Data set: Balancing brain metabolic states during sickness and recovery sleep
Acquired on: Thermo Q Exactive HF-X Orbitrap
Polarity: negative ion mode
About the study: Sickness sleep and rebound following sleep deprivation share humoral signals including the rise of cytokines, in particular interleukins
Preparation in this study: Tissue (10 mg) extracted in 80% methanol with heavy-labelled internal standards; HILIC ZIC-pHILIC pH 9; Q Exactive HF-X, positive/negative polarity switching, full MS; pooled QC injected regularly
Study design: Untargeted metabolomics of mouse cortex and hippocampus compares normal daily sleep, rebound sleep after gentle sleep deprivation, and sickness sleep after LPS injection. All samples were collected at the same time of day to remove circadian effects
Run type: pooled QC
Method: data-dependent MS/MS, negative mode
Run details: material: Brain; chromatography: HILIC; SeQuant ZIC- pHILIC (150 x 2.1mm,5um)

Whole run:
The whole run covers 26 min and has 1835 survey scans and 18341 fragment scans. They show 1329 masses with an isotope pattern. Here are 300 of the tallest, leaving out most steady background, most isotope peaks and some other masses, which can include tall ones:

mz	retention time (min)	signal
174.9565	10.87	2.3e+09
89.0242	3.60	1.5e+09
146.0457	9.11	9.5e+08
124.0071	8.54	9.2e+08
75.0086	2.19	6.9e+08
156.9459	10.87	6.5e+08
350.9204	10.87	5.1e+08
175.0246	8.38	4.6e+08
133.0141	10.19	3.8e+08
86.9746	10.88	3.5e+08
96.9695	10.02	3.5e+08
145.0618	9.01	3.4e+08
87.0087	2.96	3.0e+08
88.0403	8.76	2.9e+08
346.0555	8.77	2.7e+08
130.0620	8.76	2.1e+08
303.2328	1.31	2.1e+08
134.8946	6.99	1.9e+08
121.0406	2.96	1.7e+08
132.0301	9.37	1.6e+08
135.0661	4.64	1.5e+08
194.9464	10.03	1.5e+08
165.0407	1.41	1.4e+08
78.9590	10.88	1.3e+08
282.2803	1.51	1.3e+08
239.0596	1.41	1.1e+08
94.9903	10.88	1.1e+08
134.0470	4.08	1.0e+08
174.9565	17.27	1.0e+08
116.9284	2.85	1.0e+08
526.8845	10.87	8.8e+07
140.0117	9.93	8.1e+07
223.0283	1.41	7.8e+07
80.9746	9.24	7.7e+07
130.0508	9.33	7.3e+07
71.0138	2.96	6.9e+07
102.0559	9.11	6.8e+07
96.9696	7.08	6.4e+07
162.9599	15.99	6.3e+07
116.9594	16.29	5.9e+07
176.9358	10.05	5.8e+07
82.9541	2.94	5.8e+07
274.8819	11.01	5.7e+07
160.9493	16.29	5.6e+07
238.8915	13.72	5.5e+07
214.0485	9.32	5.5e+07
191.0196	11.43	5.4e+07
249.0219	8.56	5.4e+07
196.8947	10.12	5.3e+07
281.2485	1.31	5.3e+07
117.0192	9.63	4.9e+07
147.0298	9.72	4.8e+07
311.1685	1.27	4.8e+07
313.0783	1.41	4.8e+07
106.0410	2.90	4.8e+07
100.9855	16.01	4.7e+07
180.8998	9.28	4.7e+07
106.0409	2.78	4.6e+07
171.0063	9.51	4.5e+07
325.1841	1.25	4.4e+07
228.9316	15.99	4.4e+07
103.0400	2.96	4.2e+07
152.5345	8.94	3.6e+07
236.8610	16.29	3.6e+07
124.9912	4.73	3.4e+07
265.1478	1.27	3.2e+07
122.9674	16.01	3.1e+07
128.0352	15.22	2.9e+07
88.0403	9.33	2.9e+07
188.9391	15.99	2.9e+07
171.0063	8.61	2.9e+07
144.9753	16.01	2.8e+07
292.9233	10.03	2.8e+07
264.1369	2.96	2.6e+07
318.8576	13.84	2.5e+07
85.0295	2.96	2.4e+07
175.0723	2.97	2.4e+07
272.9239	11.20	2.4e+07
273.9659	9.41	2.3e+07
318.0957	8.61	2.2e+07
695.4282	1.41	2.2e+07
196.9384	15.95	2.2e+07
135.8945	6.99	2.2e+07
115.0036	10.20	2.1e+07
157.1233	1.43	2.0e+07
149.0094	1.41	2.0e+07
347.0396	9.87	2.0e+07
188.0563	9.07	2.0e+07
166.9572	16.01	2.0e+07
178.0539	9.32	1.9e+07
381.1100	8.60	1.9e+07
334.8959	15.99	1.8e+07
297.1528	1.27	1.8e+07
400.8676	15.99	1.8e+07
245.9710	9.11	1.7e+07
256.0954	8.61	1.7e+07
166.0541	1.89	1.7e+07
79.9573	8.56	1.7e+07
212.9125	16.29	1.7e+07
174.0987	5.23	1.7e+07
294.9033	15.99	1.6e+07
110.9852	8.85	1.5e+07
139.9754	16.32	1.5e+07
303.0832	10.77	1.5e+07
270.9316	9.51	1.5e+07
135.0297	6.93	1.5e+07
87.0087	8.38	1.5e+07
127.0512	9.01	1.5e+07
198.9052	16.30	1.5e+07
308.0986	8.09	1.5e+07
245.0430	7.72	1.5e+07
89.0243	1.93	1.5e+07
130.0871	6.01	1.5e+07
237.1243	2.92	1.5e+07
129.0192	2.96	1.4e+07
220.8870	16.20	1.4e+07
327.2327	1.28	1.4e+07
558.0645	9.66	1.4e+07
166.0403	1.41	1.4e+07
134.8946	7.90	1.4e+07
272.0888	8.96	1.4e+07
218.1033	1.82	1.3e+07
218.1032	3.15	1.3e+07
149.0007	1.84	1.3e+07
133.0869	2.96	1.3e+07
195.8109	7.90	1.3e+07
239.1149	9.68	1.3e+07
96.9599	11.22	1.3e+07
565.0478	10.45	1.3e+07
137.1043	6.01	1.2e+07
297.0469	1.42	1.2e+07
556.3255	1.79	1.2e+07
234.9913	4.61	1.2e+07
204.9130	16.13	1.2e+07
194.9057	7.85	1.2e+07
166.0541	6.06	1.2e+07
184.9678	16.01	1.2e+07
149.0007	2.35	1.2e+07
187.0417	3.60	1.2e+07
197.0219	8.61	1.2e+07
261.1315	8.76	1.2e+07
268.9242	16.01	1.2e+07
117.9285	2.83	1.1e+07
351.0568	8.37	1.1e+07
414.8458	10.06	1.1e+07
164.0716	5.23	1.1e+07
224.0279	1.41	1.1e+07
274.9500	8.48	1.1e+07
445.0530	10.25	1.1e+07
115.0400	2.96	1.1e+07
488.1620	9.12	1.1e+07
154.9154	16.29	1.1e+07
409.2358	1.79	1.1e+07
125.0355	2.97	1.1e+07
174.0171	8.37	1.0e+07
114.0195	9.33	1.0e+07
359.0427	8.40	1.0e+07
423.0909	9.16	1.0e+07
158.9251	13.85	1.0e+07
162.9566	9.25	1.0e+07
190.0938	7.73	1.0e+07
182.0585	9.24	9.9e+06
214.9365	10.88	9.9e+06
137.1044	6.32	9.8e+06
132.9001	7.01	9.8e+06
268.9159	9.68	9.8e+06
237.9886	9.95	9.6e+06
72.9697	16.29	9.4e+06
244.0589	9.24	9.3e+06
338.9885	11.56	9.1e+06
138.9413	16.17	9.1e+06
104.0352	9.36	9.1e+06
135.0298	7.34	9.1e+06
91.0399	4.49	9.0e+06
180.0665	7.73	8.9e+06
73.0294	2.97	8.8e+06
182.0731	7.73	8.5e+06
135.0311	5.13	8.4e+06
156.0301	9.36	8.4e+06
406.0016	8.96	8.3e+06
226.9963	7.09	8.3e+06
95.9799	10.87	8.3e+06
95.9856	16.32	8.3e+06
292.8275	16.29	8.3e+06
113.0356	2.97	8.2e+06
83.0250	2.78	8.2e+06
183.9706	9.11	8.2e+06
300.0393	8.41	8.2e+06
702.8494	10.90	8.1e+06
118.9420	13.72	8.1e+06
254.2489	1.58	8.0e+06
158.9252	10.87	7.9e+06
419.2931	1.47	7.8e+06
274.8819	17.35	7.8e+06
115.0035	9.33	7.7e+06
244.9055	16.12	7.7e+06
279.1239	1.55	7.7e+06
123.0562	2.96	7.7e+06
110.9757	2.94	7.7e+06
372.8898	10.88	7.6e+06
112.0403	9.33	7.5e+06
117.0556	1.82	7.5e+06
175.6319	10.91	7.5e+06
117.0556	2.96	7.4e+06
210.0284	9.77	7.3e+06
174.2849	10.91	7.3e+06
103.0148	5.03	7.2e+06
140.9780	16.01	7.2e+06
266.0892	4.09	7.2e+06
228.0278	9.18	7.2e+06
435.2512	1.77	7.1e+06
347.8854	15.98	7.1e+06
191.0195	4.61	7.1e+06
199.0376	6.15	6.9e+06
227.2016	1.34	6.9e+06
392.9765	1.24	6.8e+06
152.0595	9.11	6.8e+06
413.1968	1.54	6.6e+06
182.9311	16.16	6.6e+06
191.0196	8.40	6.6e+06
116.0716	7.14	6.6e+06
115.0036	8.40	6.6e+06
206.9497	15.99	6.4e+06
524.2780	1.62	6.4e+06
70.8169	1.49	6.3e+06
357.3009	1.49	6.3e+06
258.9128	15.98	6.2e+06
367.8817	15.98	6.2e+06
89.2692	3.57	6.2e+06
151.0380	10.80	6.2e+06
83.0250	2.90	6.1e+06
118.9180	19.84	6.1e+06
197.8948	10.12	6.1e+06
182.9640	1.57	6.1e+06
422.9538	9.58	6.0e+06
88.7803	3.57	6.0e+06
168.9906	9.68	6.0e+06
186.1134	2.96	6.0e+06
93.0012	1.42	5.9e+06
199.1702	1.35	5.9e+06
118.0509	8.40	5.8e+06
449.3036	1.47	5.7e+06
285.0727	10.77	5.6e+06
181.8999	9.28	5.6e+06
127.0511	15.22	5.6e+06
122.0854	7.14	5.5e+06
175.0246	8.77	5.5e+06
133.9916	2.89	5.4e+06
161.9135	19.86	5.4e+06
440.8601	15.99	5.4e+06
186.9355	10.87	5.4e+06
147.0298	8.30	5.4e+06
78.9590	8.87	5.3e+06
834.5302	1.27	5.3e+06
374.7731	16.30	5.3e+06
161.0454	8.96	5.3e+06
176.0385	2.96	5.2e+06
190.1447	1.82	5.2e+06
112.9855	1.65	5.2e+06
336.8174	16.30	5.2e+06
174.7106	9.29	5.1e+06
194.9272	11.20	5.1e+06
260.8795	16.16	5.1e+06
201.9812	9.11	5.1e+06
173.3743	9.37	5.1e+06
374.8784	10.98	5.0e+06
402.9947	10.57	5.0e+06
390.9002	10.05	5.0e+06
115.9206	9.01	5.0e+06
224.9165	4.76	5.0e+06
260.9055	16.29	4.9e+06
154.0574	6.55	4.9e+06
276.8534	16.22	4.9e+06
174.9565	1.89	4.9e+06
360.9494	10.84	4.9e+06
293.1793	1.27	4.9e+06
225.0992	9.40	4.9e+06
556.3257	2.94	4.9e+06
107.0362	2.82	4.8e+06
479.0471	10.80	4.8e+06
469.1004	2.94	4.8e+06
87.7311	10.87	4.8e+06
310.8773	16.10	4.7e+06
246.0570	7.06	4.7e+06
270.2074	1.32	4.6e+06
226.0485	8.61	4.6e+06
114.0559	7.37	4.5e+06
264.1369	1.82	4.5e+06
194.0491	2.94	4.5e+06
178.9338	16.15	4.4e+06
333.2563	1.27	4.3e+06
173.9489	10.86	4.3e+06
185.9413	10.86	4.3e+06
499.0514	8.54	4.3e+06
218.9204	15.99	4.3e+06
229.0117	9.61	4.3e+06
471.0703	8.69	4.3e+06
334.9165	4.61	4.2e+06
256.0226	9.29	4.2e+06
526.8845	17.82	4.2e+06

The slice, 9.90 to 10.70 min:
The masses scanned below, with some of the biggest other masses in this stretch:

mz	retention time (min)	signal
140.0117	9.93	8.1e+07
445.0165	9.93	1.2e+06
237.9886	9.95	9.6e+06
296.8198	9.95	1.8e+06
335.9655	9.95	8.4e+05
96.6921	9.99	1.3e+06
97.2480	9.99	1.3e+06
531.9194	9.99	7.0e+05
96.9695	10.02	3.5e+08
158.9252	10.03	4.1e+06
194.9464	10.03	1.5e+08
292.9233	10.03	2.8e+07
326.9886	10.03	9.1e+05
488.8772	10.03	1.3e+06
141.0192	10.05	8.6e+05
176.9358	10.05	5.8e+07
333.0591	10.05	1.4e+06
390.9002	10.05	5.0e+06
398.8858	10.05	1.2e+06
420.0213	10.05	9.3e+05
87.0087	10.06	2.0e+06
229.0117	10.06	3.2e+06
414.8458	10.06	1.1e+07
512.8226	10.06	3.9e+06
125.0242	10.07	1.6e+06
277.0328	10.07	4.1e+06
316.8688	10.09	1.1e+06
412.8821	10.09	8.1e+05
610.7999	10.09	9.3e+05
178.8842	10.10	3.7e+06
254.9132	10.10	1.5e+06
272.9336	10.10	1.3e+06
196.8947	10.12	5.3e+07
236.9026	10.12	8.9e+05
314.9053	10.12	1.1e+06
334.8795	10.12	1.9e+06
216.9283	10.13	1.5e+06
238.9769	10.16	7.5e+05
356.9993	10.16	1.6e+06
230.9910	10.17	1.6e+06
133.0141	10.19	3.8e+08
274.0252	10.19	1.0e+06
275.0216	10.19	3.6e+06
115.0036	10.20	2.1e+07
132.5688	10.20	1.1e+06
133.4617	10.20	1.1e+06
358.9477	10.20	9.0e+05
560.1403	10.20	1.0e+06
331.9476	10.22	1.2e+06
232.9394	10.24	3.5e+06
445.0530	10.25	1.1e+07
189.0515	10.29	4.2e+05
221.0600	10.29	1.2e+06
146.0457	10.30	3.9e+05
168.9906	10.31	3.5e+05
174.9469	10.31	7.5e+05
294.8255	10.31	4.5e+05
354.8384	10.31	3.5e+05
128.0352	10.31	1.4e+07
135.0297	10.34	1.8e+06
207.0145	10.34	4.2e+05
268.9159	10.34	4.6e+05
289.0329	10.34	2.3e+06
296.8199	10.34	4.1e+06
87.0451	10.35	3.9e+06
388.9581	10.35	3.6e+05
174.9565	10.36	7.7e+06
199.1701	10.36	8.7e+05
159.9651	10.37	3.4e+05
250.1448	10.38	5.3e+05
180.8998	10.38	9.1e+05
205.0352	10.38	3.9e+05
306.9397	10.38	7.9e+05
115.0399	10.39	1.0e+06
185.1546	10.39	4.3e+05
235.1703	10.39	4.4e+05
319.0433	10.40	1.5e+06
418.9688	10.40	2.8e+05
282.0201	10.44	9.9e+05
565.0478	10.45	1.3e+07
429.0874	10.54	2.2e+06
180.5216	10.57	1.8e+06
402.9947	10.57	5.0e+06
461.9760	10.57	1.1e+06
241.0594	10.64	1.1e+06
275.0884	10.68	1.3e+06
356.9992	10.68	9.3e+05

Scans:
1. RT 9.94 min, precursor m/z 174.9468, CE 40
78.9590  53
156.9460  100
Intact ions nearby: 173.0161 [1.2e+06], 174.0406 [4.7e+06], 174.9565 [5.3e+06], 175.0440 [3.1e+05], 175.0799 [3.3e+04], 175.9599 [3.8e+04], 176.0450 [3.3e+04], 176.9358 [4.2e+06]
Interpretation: Reads as inorganic or metal-containing ion. A better scan would help confirm this. (p = 0.78) The spectrum may be mixed.

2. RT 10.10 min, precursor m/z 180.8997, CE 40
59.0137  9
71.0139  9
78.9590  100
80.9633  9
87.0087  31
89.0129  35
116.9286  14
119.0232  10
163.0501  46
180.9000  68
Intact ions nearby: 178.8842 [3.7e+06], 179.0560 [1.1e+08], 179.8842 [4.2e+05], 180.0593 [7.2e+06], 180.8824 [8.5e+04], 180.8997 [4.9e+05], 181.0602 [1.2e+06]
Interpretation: No confident match or formula. The spectrum may be mixed.

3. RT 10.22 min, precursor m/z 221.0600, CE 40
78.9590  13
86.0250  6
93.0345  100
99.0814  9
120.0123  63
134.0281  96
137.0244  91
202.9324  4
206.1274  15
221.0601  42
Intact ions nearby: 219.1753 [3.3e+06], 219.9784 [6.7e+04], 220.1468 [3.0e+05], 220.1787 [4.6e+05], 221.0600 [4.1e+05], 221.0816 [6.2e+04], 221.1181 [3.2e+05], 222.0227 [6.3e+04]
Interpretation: Assigned product ions: 134.0281 C4H8NO2S-, 93.0345 C6H5O-. Tentatively Cystathionine, NC(CCSCC(N)C(=O)O)C(=O)O or a related isomer (C7H14N2O4S, [M-H]-). (p = 0.63).
Ranked candidates for C7H14N2O4S [M-H]-: Cystathionine, NC(CCSCC(N)C(=O)O)C(=O)O 0.47 | none of these 0.53

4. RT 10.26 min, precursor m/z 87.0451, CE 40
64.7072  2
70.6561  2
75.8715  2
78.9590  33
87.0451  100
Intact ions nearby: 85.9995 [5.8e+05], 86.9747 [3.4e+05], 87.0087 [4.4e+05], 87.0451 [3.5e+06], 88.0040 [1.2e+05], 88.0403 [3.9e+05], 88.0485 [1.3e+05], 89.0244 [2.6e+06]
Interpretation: Tentative composition C4H7O2-. A better scan would help confirm this.

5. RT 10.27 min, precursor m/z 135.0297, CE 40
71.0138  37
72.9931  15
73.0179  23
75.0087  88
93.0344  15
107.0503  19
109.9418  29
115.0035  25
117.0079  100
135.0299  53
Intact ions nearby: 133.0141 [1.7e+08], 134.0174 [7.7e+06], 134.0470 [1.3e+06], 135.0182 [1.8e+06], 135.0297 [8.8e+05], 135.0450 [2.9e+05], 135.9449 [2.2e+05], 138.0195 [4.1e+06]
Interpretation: The ion is C4H7O5-. A better scan would help confirm this. The spectrum may be mixed.

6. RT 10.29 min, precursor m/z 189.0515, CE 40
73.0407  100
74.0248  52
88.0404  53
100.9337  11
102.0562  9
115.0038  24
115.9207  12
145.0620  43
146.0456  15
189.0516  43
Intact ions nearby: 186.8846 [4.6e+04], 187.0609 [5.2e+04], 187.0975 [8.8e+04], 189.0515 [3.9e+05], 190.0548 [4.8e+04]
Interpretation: Assigned ions: 145.0620 C5H9N2O3-, 88.0404 C3H6NO2-, 74.0248 C2H4NO2-, 73.0407 C2H5N2O-. [M-H]- of C6H10N2O5; probably Glycyl-dl-aspartic acid, NCC(=O)NC(CC(=O)O)C(=O)O or a near isomer. (p = 0.73)

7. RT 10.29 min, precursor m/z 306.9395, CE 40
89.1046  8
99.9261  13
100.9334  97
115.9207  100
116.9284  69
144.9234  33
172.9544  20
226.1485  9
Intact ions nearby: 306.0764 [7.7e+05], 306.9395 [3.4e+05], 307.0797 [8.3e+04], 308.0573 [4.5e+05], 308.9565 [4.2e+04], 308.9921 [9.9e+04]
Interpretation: Reads as inorganic or metal-containing ion. (p = 0.80)

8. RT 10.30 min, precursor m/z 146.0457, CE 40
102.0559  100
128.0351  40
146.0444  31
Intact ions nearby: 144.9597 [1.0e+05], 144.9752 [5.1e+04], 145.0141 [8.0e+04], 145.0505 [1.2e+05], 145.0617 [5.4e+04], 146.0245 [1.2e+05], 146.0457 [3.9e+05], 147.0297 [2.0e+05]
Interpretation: The ion is C5H8NO4-. (p = 1.00) Likely class: Carboxylic acids and derivatives.

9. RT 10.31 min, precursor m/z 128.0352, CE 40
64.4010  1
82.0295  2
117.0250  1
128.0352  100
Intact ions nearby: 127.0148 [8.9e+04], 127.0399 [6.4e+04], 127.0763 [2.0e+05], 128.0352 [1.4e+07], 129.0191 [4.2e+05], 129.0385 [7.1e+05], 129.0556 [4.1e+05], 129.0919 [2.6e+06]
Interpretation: The ion is C5H6NO3-. Another ion of the same compound would help confirm this.

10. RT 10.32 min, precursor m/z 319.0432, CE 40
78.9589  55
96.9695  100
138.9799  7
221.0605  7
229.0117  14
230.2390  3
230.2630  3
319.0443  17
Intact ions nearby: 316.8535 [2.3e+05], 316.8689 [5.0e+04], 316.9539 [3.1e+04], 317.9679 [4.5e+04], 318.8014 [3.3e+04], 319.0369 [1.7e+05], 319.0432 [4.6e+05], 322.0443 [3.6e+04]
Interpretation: Assigned product ions: 229.0117 C5H10O8P-, 96.9695 H2O4P-, 78.9589 O3P-. Ion C8H16O11P-, likely [M-H]- of C8H17O11P; structure open. (p = 0.97).
Ranked candidates for C8H17O11P [M-H]-: O=C(C(O)C(O)COP(=O)(O)O)C(O)C(O)C(O)CO (in silico) 0.09 | O=P(O)(O)OC1OC(C(O)C(O)CO)C(O)C(O)C1O 0.04 | none of these 0.87

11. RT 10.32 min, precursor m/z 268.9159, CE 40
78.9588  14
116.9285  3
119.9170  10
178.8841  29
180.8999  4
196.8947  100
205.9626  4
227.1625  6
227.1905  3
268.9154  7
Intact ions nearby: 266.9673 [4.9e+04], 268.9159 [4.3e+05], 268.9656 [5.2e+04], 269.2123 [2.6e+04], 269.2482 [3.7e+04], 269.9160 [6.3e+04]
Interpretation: Reads as inorganic or metal-containing ion. (p = 0.80)

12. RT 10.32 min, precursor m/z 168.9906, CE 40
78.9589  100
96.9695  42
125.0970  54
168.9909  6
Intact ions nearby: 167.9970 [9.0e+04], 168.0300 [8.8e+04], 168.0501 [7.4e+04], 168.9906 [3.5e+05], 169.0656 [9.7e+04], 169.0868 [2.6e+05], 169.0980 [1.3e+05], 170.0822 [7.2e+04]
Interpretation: Fragments: 96.9695 H2O4P-, 78.9589 O3P-. Ion C3H6O6P-, likely [M-H]- of C3H7O6P; structure open. (p = 0.97).
Ranked candidates for C3H7O6P [M-H]-: Glyceraldehyde 3-phosphate, O=CC(O)COP(=O)(O)O 0.35 | none of these 0.65

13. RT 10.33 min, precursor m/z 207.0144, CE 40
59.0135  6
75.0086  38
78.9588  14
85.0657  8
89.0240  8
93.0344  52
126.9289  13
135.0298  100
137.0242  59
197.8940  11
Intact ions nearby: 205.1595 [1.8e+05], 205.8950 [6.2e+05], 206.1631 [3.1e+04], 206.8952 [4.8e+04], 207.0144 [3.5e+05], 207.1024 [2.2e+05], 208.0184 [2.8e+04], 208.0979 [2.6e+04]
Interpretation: Peaks explained: 135.0298 C4H7O5-, 89.0240 C3H5O3-, 75.0086 C2H3O3-, 59.0135 C2H3O2-. The ion is C6H7O8-.

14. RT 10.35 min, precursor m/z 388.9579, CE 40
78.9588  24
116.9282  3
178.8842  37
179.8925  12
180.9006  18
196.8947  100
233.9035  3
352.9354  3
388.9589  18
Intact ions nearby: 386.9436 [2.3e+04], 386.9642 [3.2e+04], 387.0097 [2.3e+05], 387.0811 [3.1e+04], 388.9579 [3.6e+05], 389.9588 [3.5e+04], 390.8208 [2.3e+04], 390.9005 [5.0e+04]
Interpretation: Reads as inorganic or metal-containing ion. (p = 0.80)

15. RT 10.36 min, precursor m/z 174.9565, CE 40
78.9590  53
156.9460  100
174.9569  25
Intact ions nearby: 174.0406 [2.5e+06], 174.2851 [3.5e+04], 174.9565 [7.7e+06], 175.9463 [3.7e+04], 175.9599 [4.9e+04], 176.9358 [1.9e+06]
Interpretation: Peaks explained: 156.9460 CH3O5P2-, 78.9590 O3P-. [M-H]- of CH6O6P2, probably Medronic acid, O=P(O)(O)CP(=O)(O)O. (p = 0.81). Likely class: Organic phosphonic acids and derivatives.
Ranked candidates for CH6O6P2 [M-H]-: Medronic acid, O=P(O)(O)CP(=O)(O)O 0.81 | none of these 0.19

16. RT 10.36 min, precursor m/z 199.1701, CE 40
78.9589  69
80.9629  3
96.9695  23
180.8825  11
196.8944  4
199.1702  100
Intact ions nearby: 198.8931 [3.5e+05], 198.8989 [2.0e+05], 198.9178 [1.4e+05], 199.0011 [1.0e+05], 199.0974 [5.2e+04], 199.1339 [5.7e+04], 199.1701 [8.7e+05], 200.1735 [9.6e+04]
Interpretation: Tentative composition C12H23O2-. The spectrum may be mixed.

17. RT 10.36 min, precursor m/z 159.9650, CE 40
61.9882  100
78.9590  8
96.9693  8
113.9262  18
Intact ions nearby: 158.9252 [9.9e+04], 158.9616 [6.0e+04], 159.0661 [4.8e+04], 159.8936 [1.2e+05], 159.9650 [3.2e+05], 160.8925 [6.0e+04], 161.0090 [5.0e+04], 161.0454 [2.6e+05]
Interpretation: Reads as salt cluster ion (H3NO7P-). (p = 0.97)

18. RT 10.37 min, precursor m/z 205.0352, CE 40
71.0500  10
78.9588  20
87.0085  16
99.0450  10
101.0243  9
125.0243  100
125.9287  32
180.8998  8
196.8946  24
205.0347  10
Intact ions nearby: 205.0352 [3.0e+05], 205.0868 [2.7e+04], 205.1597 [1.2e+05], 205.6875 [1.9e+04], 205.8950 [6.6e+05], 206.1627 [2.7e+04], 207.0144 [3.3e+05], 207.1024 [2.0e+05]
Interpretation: Fragments: 125.0243 C6H5O3-, 101.0243 C4H5O3-, 99.0450 C5H7O2-, 87.0085 C3H3O3-, 71.0500 C4H7O-. The ion is C7H9O7-. (p = 1.00)

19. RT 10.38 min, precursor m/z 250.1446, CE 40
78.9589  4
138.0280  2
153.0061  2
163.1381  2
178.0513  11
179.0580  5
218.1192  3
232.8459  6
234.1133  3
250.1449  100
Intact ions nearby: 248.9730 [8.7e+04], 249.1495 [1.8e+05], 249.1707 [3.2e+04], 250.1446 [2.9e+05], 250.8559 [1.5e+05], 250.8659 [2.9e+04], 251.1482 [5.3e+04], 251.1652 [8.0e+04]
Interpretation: Peaks explained: 234.1133 C13H16NO3-, 218.1192 C13H16NO2-, 178.0513 C9H8NO3-. Ion C14H20NO3-, likely [M-H]- of C14H21NO3; structure open. (p = 0.73)

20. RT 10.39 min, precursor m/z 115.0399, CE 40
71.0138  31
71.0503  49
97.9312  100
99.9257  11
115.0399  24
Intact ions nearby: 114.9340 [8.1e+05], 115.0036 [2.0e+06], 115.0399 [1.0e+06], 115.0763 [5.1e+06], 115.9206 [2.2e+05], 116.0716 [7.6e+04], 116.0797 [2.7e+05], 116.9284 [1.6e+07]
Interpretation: Assigned ions: 71.0503 C4H7O-, 71.0138 C3H3O2-. Ion C5H7O3-, likely [M-H]- of C5H8O3; structure open. The spectrum may be mixed.

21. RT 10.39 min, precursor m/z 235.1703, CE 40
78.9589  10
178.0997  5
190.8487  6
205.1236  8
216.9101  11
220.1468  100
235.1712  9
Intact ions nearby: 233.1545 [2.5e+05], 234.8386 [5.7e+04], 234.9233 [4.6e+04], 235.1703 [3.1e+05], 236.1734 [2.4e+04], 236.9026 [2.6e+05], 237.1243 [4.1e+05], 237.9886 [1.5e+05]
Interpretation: Candidate ion formulas, none certain: C15H23O2- 0.88. If right, neutral C15H24O2, [M-H]-.

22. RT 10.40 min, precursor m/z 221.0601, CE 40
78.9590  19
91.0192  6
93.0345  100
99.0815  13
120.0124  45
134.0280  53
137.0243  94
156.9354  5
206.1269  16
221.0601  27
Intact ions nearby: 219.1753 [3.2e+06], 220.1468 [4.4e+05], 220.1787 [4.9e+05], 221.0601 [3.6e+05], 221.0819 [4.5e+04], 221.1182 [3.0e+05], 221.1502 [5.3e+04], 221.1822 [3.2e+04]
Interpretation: Fragment formulas: 137.0243 C7H5O3-, 93.0345 C6H5O-. Tentatively Cystathionine, NC(CCSCC(N)C(=O)O)C(=O)O or a related isomer (C7H14N2O4S, [M-H]-). (p = 0.63) The spectrum may be mixed.
Ranked candidates for C7H14N2O4S [M-H]-: Cystathionine, NC(CCSCC(N)C(=O)O)C(=O)O 0.47 | none of these 0.53

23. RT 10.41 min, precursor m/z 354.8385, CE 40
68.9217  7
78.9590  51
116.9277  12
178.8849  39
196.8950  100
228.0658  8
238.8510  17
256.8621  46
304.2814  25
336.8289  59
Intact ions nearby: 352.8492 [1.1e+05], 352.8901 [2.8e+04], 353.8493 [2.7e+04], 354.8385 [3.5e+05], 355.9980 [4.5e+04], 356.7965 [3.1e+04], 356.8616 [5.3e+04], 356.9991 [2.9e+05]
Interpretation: Reads as inorganic or metal-containing ion. (p = 0.80)

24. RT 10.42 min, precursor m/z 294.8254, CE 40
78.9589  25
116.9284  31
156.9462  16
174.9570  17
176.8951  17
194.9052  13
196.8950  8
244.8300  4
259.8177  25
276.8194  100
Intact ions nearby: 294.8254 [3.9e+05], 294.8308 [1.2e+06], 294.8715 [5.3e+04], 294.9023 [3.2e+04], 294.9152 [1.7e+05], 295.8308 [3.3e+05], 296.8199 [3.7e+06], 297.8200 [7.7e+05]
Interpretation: Reads as inorganic or metal-containing ion. (p = 0.80) The spectrum may be mixed.

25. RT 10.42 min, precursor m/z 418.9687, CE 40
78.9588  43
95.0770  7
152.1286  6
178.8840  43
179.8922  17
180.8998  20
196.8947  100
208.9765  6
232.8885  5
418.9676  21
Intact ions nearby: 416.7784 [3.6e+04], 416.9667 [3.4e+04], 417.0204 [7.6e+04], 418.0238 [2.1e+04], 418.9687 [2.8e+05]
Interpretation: Reads as inorganic or metal-containing ion. (p = 0.65)

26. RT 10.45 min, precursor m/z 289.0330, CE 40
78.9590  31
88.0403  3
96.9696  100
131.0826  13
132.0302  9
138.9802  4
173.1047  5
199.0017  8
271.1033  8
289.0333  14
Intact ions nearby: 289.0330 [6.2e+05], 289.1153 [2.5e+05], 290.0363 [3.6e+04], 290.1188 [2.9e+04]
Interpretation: Fragments: 199.0017 C4H8O7P-, 96.9696 H2O4P-, 78.9590 O3P-. Ion C7H14O10P-, likely [M-H]- of C7H15O10P; structure open. (p = 0.99). Likely class: Organooxygen compounds.
Ranked candidates for C7H15O10P [M-H]-: Sedoheptulose 7-phosphate, O=C(CO)C(O)C(O)C(O)C(O)COP(=O)(O)O 0.49 | O=P(O)(O)OCC1OC(O)(CO)C(O)C(O)C1O 0.04 | none of these 0.47

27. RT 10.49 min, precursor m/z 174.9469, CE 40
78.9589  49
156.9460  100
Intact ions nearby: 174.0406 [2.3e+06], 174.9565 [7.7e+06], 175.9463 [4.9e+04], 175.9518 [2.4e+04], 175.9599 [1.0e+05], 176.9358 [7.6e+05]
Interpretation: Reads as inorganic or metal-containing ion. (p = 0.80) The spectrum may be mixed.

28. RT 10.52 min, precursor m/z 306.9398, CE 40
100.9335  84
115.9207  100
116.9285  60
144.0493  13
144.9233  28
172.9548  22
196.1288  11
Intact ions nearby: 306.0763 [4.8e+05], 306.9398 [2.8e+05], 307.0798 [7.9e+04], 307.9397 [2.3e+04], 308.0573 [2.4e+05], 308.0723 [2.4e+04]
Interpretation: Reads as inorganic or metal-containing ion. (p = 0.80)

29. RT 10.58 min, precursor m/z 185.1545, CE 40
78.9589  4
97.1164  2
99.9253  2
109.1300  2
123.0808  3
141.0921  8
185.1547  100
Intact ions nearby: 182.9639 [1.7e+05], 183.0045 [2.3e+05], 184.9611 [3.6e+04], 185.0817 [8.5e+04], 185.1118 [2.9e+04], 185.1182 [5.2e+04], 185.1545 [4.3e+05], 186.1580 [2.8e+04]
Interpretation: Fragment formulas: 141.0921 C8H13O2-, 123.0808 C8H11O-. The ion is C11H21O2-. (p = 0.94)

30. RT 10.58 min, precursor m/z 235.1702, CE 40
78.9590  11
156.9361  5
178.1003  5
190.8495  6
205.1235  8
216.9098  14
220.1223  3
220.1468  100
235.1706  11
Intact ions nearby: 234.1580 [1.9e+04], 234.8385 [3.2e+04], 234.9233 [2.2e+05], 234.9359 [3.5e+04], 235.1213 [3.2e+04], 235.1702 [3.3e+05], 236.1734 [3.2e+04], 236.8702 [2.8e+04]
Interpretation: Ion C15H23O2-, likely [M-H]- of C15H24O2; structure open. (p = 0.97).
Ranked candidates for C15H24O2 [M-H]-: 2,6-di-tert-butyl-4-methoxyphenol, COc1cc(C(C)(C)C)c(O)c(C(C)(C)C)c1 0.30 | 2,5-Di-tert-butyl-4-methoxyphenol, COc1cc(C(C)(C)C)c(O)cc1C(C)(C)C 0.16 | none of these 0.54

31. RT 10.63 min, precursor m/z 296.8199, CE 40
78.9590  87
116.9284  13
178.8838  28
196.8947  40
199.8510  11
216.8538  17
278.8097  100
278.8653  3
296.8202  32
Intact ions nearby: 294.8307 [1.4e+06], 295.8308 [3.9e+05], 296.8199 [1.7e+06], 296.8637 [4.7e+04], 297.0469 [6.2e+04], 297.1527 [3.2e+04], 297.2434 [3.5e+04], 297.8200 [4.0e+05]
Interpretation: Reads as inorganic or metal-containing ion. (p = 0.80)

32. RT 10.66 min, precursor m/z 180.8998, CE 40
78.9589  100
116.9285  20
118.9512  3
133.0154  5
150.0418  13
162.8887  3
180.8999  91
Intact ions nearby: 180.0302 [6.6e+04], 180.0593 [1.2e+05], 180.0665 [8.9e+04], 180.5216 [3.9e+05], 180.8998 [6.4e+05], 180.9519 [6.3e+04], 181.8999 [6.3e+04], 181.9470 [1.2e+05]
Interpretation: Reads as inorganic or metal-containing ion. (p = 0.80)

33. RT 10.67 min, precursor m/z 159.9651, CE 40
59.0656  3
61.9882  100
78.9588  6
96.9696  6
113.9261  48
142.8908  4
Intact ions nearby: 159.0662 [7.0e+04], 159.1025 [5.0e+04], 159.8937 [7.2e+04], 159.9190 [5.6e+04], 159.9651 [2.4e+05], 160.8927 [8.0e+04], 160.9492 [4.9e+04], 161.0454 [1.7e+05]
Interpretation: Reads as salt cluster ion (H3NO7P-). (p = 0.97)

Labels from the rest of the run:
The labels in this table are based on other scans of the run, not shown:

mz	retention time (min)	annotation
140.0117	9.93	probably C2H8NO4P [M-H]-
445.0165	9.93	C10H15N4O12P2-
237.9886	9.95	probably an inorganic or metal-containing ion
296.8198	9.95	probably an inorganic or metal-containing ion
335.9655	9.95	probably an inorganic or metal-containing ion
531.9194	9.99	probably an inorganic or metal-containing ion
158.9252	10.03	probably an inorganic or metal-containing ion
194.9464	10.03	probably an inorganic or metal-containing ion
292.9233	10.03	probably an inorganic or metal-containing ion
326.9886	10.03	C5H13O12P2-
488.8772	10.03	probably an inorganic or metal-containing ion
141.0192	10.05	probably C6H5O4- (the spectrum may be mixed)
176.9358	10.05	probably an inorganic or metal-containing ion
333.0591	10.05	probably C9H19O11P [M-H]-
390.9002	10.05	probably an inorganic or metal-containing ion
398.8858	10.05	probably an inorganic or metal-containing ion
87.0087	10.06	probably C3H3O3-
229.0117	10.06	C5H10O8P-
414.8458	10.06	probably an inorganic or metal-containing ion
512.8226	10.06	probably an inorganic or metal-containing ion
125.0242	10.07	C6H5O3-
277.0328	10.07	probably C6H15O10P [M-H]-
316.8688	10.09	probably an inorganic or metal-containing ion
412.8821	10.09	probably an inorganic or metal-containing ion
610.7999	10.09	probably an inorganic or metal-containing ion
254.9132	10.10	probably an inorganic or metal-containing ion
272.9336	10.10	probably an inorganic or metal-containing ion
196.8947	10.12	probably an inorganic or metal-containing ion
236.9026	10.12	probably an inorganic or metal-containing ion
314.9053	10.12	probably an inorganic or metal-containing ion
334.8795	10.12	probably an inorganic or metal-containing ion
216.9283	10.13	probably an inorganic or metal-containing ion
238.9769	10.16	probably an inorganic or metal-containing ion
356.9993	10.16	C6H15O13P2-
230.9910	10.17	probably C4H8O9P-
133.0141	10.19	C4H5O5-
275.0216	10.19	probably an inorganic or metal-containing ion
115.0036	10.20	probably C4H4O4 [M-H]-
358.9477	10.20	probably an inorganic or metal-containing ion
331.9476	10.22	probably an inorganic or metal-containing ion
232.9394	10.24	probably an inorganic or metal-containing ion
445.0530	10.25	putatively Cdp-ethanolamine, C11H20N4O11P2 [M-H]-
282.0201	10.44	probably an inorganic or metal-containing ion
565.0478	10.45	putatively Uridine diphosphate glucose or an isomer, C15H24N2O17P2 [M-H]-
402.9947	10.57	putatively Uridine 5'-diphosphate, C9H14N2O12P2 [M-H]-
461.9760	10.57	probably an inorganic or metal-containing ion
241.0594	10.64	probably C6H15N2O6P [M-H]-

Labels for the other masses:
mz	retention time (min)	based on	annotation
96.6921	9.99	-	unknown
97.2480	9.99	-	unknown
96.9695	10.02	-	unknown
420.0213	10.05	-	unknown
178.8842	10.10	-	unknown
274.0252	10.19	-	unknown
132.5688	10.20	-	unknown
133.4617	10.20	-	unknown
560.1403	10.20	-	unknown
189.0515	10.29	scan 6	likely Glycyl-dl-aspartic acid or an isomer, C6H10N2O5 [M-H]-
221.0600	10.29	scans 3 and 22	tentatively Cystathionine or an isomer, C7H14N2O4S [M-H]-
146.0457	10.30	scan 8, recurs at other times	C5H8NO4- (perhaps background, or a peak's tail)
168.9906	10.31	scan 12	probably C3H7O6P [M-H]-
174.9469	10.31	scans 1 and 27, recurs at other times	probably an inorganic or metal-containing ion (perhaps background, or a peak's tail)
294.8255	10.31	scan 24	probably an inorganic or metal-containing ion
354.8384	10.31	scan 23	probably an inorganic or metal-containing ion
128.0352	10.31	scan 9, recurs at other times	probably C5H6NO3- (perhaps background, or a peak's tail)
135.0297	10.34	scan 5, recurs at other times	probably C4H7O5- (the spectrum may be mixed) (perhaps background, or a peak's tail)
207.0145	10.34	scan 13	probably C6H7O8-
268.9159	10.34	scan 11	probably an inorganic or metal-containing ion
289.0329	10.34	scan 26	probably C7H15O10P [M-H]-
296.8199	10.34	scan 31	probably an inorganic or metal-containing ion
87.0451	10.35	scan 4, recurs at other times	tentatively C4H7O2- (perhaps background, or a peak's tail)
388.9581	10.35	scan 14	probably an inorganic or metal-containing ion
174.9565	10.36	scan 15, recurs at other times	likely Medronic acid, CH6O6P2 [M-H]- (perhaps background, or a peak's tail)
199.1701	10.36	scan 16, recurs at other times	tentatively C12H23O2- (the spectrum may be mixed) (perhaps background, or a peak's tail)
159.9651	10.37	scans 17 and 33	probably a salt cluster ion
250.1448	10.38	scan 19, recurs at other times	probably C14H21NO3 [M-H]- (perhaps background, or a peak's tail)
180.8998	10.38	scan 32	probably an inorganic or metal-containing ion
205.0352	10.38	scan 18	C7H9O7-
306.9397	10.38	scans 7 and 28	probably an inorganic or metal-containing ion
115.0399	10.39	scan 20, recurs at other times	probably C5H8O3 [M-H]- (the spectrum may be mixed) (perhaps background, or a peak's tail)
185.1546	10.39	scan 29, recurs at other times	C11H21O2- (perhaps background, or a peak's tail)
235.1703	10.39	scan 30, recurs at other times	probably C15H24O2 [M-H]- (perhaps background, or a peak's tail)
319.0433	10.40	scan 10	probably C8H17O11P [M-H]-
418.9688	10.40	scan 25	probably an inorganic or metal-containing ion
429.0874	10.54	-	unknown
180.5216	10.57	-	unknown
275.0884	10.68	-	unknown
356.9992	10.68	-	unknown